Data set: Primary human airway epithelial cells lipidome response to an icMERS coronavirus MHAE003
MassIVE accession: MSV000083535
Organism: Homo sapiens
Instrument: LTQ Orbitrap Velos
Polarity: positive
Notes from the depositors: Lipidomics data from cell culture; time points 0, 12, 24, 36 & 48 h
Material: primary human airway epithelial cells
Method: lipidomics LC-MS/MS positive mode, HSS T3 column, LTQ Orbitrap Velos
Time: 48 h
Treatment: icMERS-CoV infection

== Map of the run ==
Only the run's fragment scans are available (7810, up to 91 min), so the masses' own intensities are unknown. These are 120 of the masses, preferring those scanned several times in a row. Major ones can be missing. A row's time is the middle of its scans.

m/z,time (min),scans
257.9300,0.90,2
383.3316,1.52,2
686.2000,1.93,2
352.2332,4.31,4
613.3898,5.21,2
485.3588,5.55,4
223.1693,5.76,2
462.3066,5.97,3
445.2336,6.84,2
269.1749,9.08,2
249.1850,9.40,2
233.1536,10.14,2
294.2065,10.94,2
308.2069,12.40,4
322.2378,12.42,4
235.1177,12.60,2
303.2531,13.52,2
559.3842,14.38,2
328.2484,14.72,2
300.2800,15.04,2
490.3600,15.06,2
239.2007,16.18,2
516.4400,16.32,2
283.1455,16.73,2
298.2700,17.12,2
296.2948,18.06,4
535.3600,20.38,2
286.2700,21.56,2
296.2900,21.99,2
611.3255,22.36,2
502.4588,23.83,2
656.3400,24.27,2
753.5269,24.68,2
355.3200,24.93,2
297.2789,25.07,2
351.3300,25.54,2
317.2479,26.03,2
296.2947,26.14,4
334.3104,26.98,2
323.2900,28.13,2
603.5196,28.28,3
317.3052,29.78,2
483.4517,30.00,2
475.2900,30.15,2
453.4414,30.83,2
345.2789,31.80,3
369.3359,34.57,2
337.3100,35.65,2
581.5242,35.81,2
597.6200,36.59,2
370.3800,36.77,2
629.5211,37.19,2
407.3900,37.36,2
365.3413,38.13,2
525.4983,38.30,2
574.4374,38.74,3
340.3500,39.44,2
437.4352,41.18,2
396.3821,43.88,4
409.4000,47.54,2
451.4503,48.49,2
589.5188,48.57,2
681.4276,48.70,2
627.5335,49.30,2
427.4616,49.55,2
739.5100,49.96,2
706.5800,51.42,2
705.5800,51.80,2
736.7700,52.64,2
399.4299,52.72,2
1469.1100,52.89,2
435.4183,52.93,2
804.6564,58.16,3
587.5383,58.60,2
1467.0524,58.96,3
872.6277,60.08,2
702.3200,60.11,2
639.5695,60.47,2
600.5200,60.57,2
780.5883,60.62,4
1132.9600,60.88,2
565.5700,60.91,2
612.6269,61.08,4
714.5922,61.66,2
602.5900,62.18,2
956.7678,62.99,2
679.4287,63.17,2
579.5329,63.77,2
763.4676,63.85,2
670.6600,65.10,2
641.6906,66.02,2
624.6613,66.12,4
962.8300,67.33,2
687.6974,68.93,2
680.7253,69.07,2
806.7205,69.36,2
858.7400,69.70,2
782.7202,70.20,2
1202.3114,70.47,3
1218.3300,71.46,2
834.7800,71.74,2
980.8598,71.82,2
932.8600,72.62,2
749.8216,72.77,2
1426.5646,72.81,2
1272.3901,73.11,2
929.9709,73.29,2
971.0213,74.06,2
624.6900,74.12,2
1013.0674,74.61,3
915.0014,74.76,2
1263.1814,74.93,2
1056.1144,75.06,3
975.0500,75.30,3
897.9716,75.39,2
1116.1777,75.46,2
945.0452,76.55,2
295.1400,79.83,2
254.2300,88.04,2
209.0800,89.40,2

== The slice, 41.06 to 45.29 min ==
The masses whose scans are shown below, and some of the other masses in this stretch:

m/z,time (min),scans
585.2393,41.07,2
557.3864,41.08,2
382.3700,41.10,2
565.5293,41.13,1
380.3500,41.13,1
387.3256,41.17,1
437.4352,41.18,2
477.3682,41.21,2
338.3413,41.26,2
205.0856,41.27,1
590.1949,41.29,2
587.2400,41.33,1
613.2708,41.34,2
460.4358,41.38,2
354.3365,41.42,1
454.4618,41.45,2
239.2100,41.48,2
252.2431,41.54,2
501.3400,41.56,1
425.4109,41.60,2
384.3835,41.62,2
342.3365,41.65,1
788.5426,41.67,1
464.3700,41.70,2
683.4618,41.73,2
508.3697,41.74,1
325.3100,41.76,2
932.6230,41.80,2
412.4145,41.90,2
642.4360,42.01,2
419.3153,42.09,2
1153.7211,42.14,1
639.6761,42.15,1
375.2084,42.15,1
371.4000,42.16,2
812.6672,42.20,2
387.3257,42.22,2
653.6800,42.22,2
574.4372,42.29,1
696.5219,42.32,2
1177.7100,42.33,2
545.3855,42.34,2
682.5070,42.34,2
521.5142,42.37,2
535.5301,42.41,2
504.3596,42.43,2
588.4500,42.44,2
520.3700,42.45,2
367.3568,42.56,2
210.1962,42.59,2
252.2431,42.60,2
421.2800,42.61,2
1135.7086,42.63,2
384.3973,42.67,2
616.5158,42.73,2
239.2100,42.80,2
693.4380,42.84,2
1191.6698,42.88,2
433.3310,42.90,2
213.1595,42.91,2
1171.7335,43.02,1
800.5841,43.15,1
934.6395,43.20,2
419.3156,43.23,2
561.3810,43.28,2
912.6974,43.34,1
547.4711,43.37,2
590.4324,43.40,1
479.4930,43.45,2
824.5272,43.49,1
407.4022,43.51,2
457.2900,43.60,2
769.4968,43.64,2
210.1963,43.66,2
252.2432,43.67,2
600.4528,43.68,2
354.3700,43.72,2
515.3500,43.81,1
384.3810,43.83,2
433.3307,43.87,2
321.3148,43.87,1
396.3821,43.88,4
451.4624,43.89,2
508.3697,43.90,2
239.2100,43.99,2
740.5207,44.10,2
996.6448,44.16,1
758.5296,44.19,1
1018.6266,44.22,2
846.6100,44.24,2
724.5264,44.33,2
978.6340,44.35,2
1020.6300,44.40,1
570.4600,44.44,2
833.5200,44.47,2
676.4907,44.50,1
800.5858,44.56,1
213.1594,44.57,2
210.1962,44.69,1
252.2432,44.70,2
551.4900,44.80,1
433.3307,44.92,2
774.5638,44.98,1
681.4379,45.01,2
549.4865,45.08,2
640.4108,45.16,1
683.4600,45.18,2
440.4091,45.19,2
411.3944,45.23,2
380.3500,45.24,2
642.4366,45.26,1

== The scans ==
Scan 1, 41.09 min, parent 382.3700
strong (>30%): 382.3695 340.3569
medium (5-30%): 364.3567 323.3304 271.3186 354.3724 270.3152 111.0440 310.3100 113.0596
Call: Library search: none. No formula scored well.

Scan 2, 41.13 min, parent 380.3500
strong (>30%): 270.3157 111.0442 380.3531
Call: Likely formula C24H45NO2 ([M+H]+, ion C24H46NO2+). Estimated probability 0.92.
Peak formulas, by exact mass:
m/z 380.3531 precursor
m/z 270.3157 C18H40N+
m/z 111.0442 C6H7O2+
Ranked candidates for C24H45NO2 [M+H]+:
CCCCCCCCCCCCCCCCCCNCc1ccc(CO)o1 (in silico) 0.23
something else 0.77

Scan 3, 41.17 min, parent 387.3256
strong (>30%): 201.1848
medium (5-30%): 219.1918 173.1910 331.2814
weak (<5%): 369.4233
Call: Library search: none. Formula candidates: C26H43O2+, score 0.71. Under C26H43O2+: fragment formulas: 201.1848 C12H25O2+, 173.1910 C11H25O+.

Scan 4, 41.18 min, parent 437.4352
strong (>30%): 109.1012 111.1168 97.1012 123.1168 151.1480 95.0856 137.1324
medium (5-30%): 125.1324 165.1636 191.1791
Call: Likely formula C29H56O2 ([M+H]+, ion C29H57O2+). Estimated probability 0.86.
Peak formulas, by exact mass:
m/z 191.1791 C14H23+
m/z 165.1636 C12H21+
m/z 151.1480 C11H19+
m/z 137.1324 C10H17+
m/z 125.1324 C9H17+
m/z 123.1168 C9H15+
m/z 111.1168 C8H15+
m/z 109.1012 C8H13+
m/z 97.1012 C7H13+
m/z 95.0856 C7H11+

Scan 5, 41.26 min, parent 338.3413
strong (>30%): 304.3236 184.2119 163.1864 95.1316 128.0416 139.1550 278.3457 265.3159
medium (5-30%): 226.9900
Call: Best ion formula, uncertain: C22H44NO+. Some main peaks are unassigned, so the spectrum may be mixed.

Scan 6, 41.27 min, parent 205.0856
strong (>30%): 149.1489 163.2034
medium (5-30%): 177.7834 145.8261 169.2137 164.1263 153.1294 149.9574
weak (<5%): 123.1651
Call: Best ion formula, uncertain: C12H13O3+. This scan alone may not settle the call. Some main peaks are unassigned, so the spectrum may be mixed.

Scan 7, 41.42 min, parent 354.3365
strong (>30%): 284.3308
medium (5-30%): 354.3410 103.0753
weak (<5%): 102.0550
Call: Likely formula C22H43NO2 ([M+H]+, ion C22H44NO2+). Estimated probability 0.73.
Peak formulas, by exact mass:
m/z 284.3308 C19H42N+ (loss of C3H2O2)
m/z 103.0753 C5H11O2+

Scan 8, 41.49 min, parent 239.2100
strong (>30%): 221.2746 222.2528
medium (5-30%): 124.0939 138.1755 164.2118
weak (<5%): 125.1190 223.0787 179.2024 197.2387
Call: Ion formula C14H27N2O+; adduct and structure open. This scan alone may not settle the call. Some main peaks are unassigned, so the spectrum may be mixed.

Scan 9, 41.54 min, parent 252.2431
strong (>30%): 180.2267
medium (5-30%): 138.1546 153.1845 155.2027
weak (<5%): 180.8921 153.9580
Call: Ion formula C15H30N3+; adduct and structure open. This scan alone may not settle the call. Some main peaks are unassigned, so the spectrum may be mixed.

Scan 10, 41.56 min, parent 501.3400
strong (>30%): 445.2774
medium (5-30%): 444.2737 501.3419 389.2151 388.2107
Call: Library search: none. Formula candidates: C27H49O8+, score 0.49. Precursor loses C4H8 to 445.2774.

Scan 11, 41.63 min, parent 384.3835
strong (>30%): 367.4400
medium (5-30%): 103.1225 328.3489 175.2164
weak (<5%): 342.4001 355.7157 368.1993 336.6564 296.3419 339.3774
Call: Ion formula C24H50NO2+; adduct and structure open. Some main peaks are unassigned, so the spectrum may be mixed.

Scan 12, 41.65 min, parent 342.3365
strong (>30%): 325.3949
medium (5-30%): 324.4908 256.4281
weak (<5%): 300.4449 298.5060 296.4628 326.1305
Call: Best ion formula, uncertain: C21H44NO2+. This scan alone may not settle the call. Some main peaks are unassigned, so the spectrum may be mixed.

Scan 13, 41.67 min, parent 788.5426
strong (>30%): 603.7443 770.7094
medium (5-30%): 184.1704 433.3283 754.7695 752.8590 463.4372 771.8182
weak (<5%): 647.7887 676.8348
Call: Best ion formula, uncertain: C42H79NO10P+. Some main peaks are unassigned, so the spectrum may be mixed.

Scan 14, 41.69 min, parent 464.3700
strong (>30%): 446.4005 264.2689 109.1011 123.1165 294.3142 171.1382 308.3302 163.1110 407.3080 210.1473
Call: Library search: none. No formula scored well. Low-mass fragments fit 123.1165 C9H15+, 109.1011 C8H13+.

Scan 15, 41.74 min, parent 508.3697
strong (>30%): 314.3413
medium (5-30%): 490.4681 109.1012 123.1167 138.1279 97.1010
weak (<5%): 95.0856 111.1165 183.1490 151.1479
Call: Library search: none. No formula scored well. Low-mass fragments fit 138.1279 C9H16N+, 123.1167 C9H15+, 109.1012 C8H13+, 97.1010 C7H13+.

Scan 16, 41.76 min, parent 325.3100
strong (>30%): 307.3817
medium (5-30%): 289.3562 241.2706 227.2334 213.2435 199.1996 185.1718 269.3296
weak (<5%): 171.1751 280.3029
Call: Ion formula C21H41O2+; adduct and structure open. This scan alone may not settle the call. Some main peaks are unassigned, so the spectrum may be mixed.

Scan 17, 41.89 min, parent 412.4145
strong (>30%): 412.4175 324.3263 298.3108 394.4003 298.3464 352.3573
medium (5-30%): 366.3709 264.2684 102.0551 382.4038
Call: Likely formula C26H53NO2 ([M+H]+, ion C26H54NO2+). Estimated probability 0.94.
Peak formulas, by exact mass:
m/z 412.4175 precursor
m/z 382.4038 C25H52NO+ (loss of CH2O)
m/z 366.3709 C24H48NO+ (loss of C2H6O)
m/z 352.3573 C23H46NO+ (loss of C3H8O)
m/z 324.3263 C21H42NO+ (loss of C5H12O)
m/z 298.3464 C20H44N+
m/z 298.3108 C19H40NO+
m/z 102.0551 C4H8NO2+

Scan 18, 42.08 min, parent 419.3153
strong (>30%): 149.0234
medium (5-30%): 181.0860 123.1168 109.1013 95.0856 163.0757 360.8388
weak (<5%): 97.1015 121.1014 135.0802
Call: Likely formula C26H42O4 ([M+H]+, ion C26H43O4+). Estimated probability 0.90. Class: Benzene and substituted derivatives.
Peak formulas, by exact mass:
m/z 181.0860 C10H13O3+
m/z 163.0757 C10H11O2+
m/z 149.0234 C8H5O3+
m/z 123.1168 C9H15+
m/z 109.1013 C8H13+
m/z 95.0856 C7H11+

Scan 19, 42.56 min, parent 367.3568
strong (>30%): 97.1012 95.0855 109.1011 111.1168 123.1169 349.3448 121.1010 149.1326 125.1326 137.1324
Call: Likely formula C24H46O2 ([M+H]+, ion C24H47O2+). Estimated probability 0.91.
Peak formulas, by exact mass:
m/z 349.3448 C24H45O+ (loss of H2O)
m/z 149.1326 C11H17+
m/z 137.1324 C10H17+
m/z 125.1326 C9H17+
m/z 123.1169 C9H15+
m/z 121.1010 C9H13+
m/z 111.1168 C8H15+
m/z 109.1011 C8H13+
m/z 97.1012 C7H13+
m/z 95.0855 C7H11+

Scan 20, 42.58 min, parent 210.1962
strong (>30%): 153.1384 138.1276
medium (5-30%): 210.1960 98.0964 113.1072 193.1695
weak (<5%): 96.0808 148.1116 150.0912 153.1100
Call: Likely formula C12H23N3 ([M+H]+, ion C12H24N3+). Estimated probability 0.85.
Peak formulas, by exact mass:
m/z 210.1960 precursor
m/z 193.1695 C12H21N2+ (loss of NH3)
m/z 153.1384 C9H17N2+ (loss of C3H7N)
m/z 138.1276 C9H16N+ (loss of C3H8N2)
m/z 113.1072 C6H13N2+ (loss of C6H11N)
m/z 98.0964 C6H12N+

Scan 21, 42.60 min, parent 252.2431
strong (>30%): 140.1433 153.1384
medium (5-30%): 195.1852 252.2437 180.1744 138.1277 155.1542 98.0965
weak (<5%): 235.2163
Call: Likely formula C15H29N3 ([M+H]+, ion C15H30N3+). Estimated probability 0.98.
Peak formulas, by exact mass:
m/z 252.2437 precursor
m/z 195.1852 C12H23N2+ (loss of C3H7N)
m/z 180.1744 C12H22N+ (loss of C3H8N2)
m/z 155.1542 C9H19N2+ (loss of C6H11N)
m/z 153.1384 C9H17N2+ (loss of C6H13N)
m/z 140.1433 C9H18N+
m/z 138.1277 C9H16N+
m/z 98.0965 C6H12N+

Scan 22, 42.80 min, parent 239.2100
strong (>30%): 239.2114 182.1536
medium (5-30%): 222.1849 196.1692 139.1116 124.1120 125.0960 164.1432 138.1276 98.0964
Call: Ion formula C14H27N2O+; adduct and structure open. Estimated probability 0.95.
Peak formulas, by exact mass:
m/z 239.2114 precursor
m/z 222.1849 C14H24NO+ (loss of NH3)
m/z 196.1692 C12H22NO+ (loss of C2H5N)
m/z 182.1536 C11H20NO+ (loss of C3H7N)
m/z 164.1432 C11H18N+ (loss of C3H9NO)
m/z 139.1116 C9H15O+
m/z 138.1276 C9H16N+
m/z 125.0960 C8H13O+
m/z 124.1120 C8H14N+
m/z 98.0964 C6H12N+

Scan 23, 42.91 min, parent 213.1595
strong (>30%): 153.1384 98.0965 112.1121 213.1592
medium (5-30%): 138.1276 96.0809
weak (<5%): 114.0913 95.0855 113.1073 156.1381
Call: Likely formula C11H20N2O2 ([M+H]+, ion C11H21N2O2+). Estimated probability 0.90.
Peak formulas, by exact mass:
m/z 213.1592 precursor
m/z 153.1384 C9H17N2+ (loss of C2H4O2)
m/z 138.1276 C9H16N+ (loss of C2H5NO2)
m/z 112.1121 C7H14N+
m/z 98.0965 C6H12N+
m/z 96.0809 C6H10N+

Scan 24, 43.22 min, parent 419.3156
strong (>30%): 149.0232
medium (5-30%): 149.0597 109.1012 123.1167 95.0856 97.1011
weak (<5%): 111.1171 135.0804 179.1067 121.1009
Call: Likely formula C26H42O4 ([M+H]+, ion C26H43O4+). Estimated probability 0.97. Class: Benzene and substituted derivatives.
Peak formulas, by exact mass:
m/z 149.0597 C9H9O2+
m/z 149.0232 C8H5O3+
m/z 135.0804 C9H11O+
m/z 123.1167 C9H15+
m/z 111.1171 C8H15+
m/z 109.1012 C8H13+
m/z 97.1011 C7H13+
m/z 95.0856 C7H11+
Ranked candidates for C26H42O4 [M+H]+:
Diisononyl phthalate, CC(C)CCCCCCOC(=O)c1ccccc1C(=O)OCCCCCCC(C)C 0.24
2-(16-methylheptadecoxycarbonyl)benzoic acid, CC(C)CCCCCCCCCCCCCCCOC(=O)c1ccccc1C(=O)O 0.07
2-octadecoxycarbonylbenzoic acid, CCCCCCCCCCCCCCCCCCOC(=O)c1ccccc1C(=O)O 0.06
Octyl decyl phthalate, CCCCCCCCCCOC(=O)c1ccccc1C(=O)OCCCCCCCC 0.04
bis(2,3-dimethylheptan-2-yl) benzene-1,2-dicarboxylate, CCCCC(C)C(C)(C)OC(=O)c1ccccc1C(=O)OC(C)(C)C(C)CCCC 0.03
something else 0.56

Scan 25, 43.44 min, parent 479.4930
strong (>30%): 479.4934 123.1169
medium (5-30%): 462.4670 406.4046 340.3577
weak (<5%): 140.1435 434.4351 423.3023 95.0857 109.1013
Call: Likely formula C31H62N2O ([M+H]+, ion C31H63N2O+). Estimated probability 0.98.
Peak formulas, by exact mass:
m/z 479.4934 precursor
m/z 462.4670 C31H60NO+ (loss of NH3)
m/z 434.4351 C29H56NO+ (loss of C2H7N)
m/z 406.4046 C27H52NO+ (loss of C4H11N)
m/z 340.3577 C22H46NO+
m/z 140.1435 C9H18N+
m/z 123.1169 C9H15+
Ranked candidates for C31H62N2O [M+H]+:
CCCCCCCCCCCCCCCCCCCCCC(=O)NC1CC(C)(C)NC(C)(C)C1 (in silico) 0.22
something else 0.78

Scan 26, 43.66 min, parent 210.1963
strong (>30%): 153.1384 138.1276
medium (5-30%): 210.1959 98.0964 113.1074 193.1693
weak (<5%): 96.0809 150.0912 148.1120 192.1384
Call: Likely formula C12H23N3 ([M+H]+, ion C12H24N3+). Estimated probability 0.85.
Peak formulas, by exact mass:
m/z 210.1959 precursor
m/z 193.1693 C12H21N2+ (loss of NH3)
m/z 153.1384 C9H17N2+ (loss of C3H7N)
m/z 138.1276 C9H16N+ (loss of C3H8N2)
m/z 113.1074 C6H13N2+ (loss of C6H11N)
m/z 98.0964 C6H12N+

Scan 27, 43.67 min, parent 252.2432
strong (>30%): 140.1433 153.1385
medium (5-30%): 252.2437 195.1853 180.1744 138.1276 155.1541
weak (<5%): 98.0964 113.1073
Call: Likely formula C15H29N3 ([M+H]+, ion C15H30N3+). Estimated probability 0.98.
Peak formulas, by exact mass:
m/z 252.2437 precursor
m/z 195.1853 C12H23N2+ (loss of C3H7N)
m/z 180.1744 C12H22N+ (loss of C3H8N2)
m/z 155.1541 C9H19N2+ (loss of C6H11N)
m/z 153.1385 C9H17N2+ (loss of C6H13N)
m/z 140.1433 C9H18N+
m/z 138.1276 C9H16N+
m/z 98.0964 C6H12N+

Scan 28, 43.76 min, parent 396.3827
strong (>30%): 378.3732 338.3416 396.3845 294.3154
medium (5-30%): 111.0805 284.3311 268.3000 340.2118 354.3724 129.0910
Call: Ion C25H50NO2+; neutral C25H49NO2, RDBE 2; structure open.
Peak formulas, by exact mass:
m/z 396.3845 precursor
m/z 378.3732 C25H48NO+ (loss of H2O)
m/z 354.3724 C23H48NO+ (loss of C2H2O)
m/z 338.3416 C22H44NO+ (loss of C3H6O)
m/z 294.3154 C20H40N+
m/z 284.3311 C19H42N+
m/z 268.3000 C18H38N+
m/z 129.0910 C7H13O2+
m/z 111.0805 C7H11O+

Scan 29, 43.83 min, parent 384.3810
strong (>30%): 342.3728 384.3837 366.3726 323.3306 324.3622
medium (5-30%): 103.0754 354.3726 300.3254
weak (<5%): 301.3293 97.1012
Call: Best ion formula, uncertain: C24H50NO2+. Estimated probability 0.78.
Peak formulas, by exact mass:
m/z 384.3837 precursor
m/z 366.3726 C24H48NO+ (loss of H2O)
m/z 354.3726 C23H48NO+ (loss of CH2O)
m/z 342.3728 C22H48NO+ (loss of C2H2O)
m/z 324.3622 C22H46N+ (loss of C2H4O2)
m/z 323.3306 C22H43O+ (loss of C2H7NO)
m/z 300.3254 C19H42NO+ (loss of C5H8O)
m/z 103.0754 C5H11O2+

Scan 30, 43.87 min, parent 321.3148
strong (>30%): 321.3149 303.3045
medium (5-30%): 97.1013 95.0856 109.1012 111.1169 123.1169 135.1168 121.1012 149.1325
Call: Ion formula C22H41O+; adduct and structure open. Estimated probability 1.00.
Peak formulas, by exact mass:
m/z 321.3149 precursor
m/z 303.3045 C22H39+ (loss of H2O)
m/z 149.1325 C11H17+
m/z 135.1168 C10H15+
m/z 123.1169 C9H15+
m/z 121.1012 C9H13+
m/z 111.1169 C8H15+
m/z 109.1012 C8H13+
m/z 97.1013 C7H13+
m/z 95.0856 C7H11+

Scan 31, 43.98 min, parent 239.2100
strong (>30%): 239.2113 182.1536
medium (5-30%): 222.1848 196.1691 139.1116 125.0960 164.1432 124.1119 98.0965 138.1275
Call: Ion formula C14H27N2O+; adduct and structure open. Estimated probability 0.95.
Peak formulas, by exact mass:
m/z 239.2113 precursor
m/z 222.1848 C14H24NO+ (loss of NH3)
m/z 196.1691 C12H22NO+ (loss of C2H5N)
m/z 182.1536 C11H20NO+ (loss of C3H7N)
m/z 164.1432 C11H18N+ (loss of C3H9NO)
m/z 139.1116 C9H15O+
m/z 138.1275 C9H16N+
m/z 125.0960 C8H13O+
m/z 124.1119 C8H14N+
m/z 98.0965 C6H12N+

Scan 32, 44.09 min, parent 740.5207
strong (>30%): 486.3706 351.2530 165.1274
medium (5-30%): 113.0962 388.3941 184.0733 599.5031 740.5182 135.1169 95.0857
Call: Ion formula C41H75NO8P+; adduct and structure open. Estimated probability 1.00. Class: Glycerophospholipids.
Peak formulas, by exact mass:
m/z 740.5182 precursor
m/z 599.5031 C39H67O4+
m/z 486.3706 C27H53NO4P+
m/z 388.3941 C27H50N+
m/z 351.2530 C21H35O4+
m/z 184.0733 C5H15NO4P+
m/z 165.1274 C11H17O+
m/z 135.1169 C10H15+
m/z 113.0962 C7H13O+
m/z 95.0857 C7H11+

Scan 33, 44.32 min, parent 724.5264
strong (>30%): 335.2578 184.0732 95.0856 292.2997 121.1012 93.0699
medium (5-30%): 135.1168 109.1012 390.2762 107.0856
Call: Ion formula C41H75NO7P+; adduct and structure open. Estimated probability 1.00. Class: Glycerophospholipids.
Peak formulas, by exact mass:
m/z 335.2578 C21H35O3+
m/z 292.2997 C20H38N+
m/z 184.0732 C5H15NO4P+
m/z 135.1168 C10H15+
m/z 121.1012 C9H13+
m/z 109.1012 C8H13+
m/z 107.0856 C8H11+
m/z 95.0856 C7H11+
m/z 93.0699 C7H9+

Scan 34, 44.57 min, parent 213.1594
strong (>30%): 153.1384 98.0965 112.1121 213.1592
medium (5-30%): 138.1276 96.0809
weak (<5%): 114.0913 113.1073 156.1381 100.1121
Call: Likely formula C11H20N2O2 ([M+H]+, ion C11H21N2O2+). Estimated probability 0.90.
Peak formulas, by exact mass:
m/z 213.1592 precursor
m/z 153.1384 C9H17N2+ (loss of C2H4O2)
m/z 138.1276 C9H16N+ (loss of C2H5NO2)
m/z 114.0913 C6H12NO+ (loss of C5H9NO)
m/z 112.1121 C7H14N+
m/z 98.0965 C6H12N+
m/z 96.0809 C6H10N+

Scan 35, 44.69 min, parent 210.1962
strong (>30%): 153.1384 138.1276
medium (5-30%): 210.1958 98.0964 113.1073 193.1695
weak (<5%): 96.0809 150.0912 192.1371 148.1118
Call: Likely formula C12H23N3 ([M+H]+, ion C12H24N3+). Estimated probability 0.85.
Peak formulas, by exact mass:
m/z 210.1958 precursor
m/z 193.1695 C12H21N2+ (loss of NH3)
m/z 153.1384 C9H17N2+ (loss of C3H7N)
m/z 138.1276 C9H16N+ (loss of C3H8N2)
m/z 113.1073 C6H13N2+ (loss of C6H11N)
m/z 98.0964 C6H12N+

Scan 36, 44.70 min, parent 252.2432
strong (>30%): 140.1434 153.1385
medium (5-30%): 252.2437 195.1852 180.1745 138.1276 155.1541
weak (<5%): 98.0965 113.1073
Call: Likely formula C15H29N3 ([M+H]+, ion C15H30N3+). Estimated probability 0.98.
Peak formulas, by exact mass:
m/z 252.2437 precursor
m/z 195.1852 C12H23N2+ (loss of C3H7N)
m/z 180.1745 C12H22N+ (loss of C3H8N2)
m/z 155.1541 C9H19N2+ (loss of C6H11N)
m/z 153.1385 C9H17N2+ (loss of C6H13N)
m/z 140.1434 C9H18N+
m/z 138.1276 C9H16N+
m/z 98.0965 C6H12N+

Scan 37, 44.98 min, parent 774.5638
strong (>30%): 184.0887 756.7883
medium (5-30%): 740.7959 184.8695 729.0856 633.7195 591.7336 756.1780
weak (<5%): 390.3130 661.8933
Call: Likely the lipid PS 36:0 (C42H82NO10P, [M+H-H2O]+). Estimated probability 0.89.

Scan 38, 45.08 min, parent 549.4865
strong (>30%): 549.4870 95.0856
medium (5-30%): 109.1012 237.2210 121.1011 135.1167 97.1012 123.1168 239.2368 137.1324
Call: Likely formula C35H66O5 ([M+H-H2O]+, ion C35H65O4+). Estimated probability 0.92. Class: Glycerolipids.
Peak formulas, by exact mass:
m/z 549.4870 precursor
m/z 239.2368 C16H31O+
m/z 237.2210 C16H29O+
m/z 137.1324 C10H17+
m/z 135.1167 C10H15+
m/z 123.1168 C9H15+
m/z 121.1011 C9H13+
m/z 109.1012 C8H13+
m/z 97.1012 C7H13+
m/z 95.0856 C7H11+

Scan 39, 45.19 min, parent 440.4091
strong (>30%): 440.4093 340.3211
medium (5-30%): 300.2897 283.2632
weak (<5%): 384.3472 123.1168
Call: Likely formula C27H53NO3 ([M+H]+, ion C27H54NO3+). Estimated probability 0.94.
Peak formulas, by exact mass:
m/z 440.4093 precursor
m/z 384.3472 C23H46NO3+ (loss of C4H8)
m/z 340.3211 C21H42NO2+
m/z 300.2897 C18H38NO2+
m/z 283.2632 C18H35O2+
Ranked candidates for C27H53NO3 [M+H]+:
CCCCCCCCCCCCCCCC(=O)OCCN1C(C)(C)CC(O)CC1(C)C (in silico) 0.20
something else 0.80

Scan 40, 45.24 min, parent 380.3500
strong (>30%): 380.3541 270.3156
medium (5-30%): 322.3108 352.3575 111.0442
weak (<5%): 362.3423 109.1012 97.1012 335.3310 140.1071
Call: Ion formula C24H46NO2+; adduct and structure open. Estimated probability 0.98.
Peak formulas, by exact mass:
m/z 380.3541 precursor
m/z 362.3423 C24H44NO+ (loss of H2O)
m/z 352.3575 C23H46NO+ (loss of CO)
m/z 322.3108 C21H40NO+ (loss of C3H6O)
m/z 270.3156 C18H40N+
m/z 111.0442 C6H7O2+

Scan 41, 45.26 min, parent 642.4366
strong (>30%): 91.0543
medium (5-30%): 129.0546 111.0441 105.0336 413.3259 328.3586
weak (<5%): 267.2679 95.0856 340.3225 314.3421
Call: Likely formula C38H56O7 ([M+NH4]+, ion C38H60NO7+). Estimated probability 0.96.
Peak formulas, by exact mass:
m/z 413.3259 C24H45O5+
m/z 328.3586 C21H46NO+
m/z 267.2679 C18H35O+
m/z 129.0546 C6H9O3+
m/z 111.0441 C6H7O2+
m/z 105.0336 C7H5O+
m/z 91.0543 C7H7+
Ranked candidates for C38H56O7 [M+NH4]+:
CCCCCCCCCCCCCCCCCC(=O)OCC(O)C1OC(c2ccccc2)OC2COC(c3ccccc3)OC21 0.07
CC(C)CCCCCCCCCCCCCCC(=O)OCC(O)C1OC(c2ccccc2)OC2COC(c3ccccc3)OC21 0.04
something else 0.89

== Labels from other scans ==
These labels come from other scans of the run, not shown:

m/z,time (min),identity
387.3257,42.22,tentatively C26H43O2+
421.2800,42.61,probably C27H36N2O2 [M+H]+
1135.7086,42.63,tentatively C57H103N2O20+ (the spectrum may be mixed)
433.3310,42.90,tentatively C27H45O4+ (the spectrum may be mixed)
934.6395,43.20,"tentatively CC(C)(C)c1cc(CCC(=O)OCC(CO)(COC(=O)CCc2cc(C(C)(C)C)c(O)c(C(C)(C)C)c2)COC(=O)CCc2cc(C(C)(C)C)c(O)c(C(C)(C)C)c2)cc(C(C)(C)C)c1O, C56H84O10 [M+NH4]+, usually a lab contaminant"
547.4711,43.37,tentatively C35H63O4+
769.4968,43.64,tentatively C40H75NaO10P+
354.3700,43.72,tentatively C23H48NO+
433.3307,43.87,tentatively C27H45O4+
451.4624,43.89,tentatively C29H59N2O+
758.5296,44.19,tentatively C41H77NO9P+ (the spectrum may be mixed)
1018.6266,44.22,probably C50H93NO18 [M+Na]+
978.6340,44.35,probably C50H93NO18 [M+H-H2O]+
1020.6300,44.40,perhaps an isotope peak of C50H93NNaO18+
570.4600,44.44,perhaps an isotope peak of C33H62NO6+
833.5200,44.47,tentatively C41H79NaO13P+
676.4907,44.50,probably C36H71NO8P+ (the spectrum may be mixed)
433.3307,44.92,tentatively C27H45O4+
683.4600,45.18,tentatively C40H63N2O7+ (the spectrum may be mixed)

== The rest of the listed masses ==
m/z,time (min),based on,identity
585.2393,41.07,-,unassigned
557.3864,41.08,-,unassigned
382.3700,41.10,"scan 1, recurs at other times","unassigned (perhaps background, or a peak's tail)"
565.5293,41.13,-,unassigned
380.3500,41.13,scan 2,probably C24H45NO2 [M+H]+
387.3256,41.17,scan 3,unassigned
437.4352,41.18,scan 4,probably C29H56O2 [M+H]+
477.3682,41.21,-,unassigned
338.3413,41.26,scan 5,tentatively C22H44NO+ (the spectrum may be mixed)
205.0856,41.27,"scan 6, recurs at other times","tentatively C12H13O3+ (the spectrum may be mixed) (perhaps background, or a peak's tail)"
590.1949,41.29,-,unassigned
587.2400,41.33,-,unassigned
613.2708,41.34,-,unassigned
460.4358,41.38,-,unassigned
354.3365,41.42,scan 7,probably C22H43NO2 [M+H]+
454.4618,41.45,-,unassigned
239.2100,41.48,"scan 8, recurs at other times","probably C14H27N2O+ (the spectrum may be mixed) (perhaps background, or a peak's tail)"
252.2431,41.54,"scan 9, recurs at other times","probably C15H30N3+ (the spectrum may be mixed) (perhaps background, or a peak's tail)"
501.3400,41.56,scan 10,unassigned
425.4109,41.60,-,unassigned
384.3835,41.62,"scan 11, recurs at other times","probably C24H50NO2+ (the spectrum may be mixed) (perhaps background, or a peak's tail)"
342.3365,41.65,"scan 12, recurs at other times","tentatively C21H44NO2+ (the spectrum may be mixed) (perhaps background, or a peak's tail)"
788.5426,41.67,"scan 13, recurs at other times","tentatively C42H79NO10P+ (the spectrum may be mixed) (perhaps background, or a peak's tail)"
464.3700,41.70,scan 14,unassigned
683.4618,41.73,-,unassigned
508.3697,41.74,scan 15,unassigned
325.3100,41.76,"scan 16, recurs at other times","probably C21H41O2+ (the spectrum may be mixed) (perhaps background, or a peak's tail)"
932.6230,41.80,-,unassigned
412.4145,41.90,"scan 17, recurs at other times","probably C26H53NO2 [M+H]+ (perhaps background, or a peak's tail)"
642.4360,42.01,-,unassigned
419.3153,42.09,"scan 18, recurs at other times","probably C26H42O4 [M+H]+ (perhaps background, or a peak's tail)"
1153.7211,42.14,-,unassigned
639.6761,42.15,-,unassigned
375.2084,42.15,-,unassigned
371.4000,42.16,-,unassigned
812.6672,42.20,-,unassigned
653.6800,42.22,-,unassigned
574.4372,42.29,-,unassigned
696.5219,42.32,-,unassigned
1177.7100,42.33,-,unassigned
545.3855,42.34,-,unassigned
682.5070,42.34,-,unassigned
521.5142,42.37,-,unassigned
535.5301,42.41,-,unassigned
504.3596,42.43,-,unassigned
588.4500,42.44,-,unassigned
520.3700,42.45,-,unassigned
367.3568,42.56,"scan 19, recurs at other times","probably C24H46O2 [M+H]+ (perhaps background, or a peak's tail)"
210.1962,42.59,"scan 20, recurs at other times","probably C12H23N3 [M+H]+ (perhaps background, or a peak's tail)"
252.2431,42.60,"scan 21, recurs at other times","probably C15H29N3 [M+H]+ (perhaps background, or a peak's tail)"
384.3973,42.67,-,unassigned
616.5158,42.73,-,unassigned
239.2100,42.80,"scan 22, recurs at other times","C14H27N2O+ (perhaps background, or a peak's tail)"
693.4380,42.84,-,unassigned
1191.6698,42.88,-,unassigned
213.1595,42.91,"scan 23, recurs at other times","probably C11H20N2O2 [M+H]+ (perhaps background, or a peak's tail)"
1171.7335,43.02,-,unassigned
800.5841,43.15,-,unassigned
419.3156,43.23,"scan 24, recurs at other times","probably C26H42O4 [M+H]+ (perhaps background, or a peak's tail)"
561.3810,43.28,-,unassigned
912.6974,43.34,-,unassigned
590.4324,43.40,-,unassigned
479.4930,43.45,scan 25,probably C31H62N2O [M+H]+
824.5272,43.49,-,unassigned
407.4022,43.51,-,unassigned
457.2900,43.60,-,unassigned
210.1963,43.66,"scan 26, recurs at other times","probably C12H23N3 [M+H]+ (perhaps background, or a peak's tail)"
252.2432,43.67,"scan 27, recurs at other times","probably C15H29N3 [M+H]+ (perhaps background, or a peak's tail)"
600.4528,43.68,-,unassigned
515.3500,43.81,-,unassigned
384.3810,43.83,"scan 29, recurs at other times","tentatively C24H50NO2+ (perhaps background, or a peak's tail)"
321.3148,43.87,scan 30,C22H41O+
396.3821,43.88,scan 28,C25H50NO2+
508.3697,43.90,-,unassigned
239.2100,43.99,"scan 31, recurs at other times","C14H27N2O+ (perhaps background, or a peak's tail)"
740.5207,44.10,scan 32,C41H75NO8P+
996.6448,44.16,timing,probably [M+H]+ of the molecule that gives 1018.6266 (C50H93NO18)
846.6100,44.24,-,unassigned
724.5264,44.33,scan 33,C41H75NO7P+
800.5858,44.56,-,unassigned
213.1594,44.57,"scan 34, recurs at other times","probably C11H20N2O2 [M+H]+ (perhaps background, or a peak's tail)"
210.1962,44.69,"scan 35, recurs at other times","probably C12H23N3 [M+H]+ (perhaps background, or a peak's tail)"
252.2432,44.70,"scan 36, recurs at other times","probably C15H29N3 [M+H]+ (perhaps background, or a peak's tail)"
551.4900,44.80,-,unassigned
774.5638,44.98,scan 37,"likely PS 36:0, C42H82NO10P [M+H-H2O]+"
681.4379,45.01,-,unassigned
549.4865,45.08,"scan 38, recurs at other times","probably C35H66O5 [M+H-H2O]+ (perhaps background, or a peak's tail)"
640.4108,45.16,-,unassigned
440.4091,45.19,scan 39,probably C27H53NO3 [M+H]+
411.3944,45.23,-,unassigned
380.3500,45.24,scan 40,C24H46NO2+
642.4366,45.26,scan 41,probably C38H56O7 [M+NH4]+

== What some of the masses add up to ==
- At 44.22 min, 2 masses probably come from one molecule, C50H93NO18: 1018.6266 [M+Na]+ and 996.6448 [M+H]+.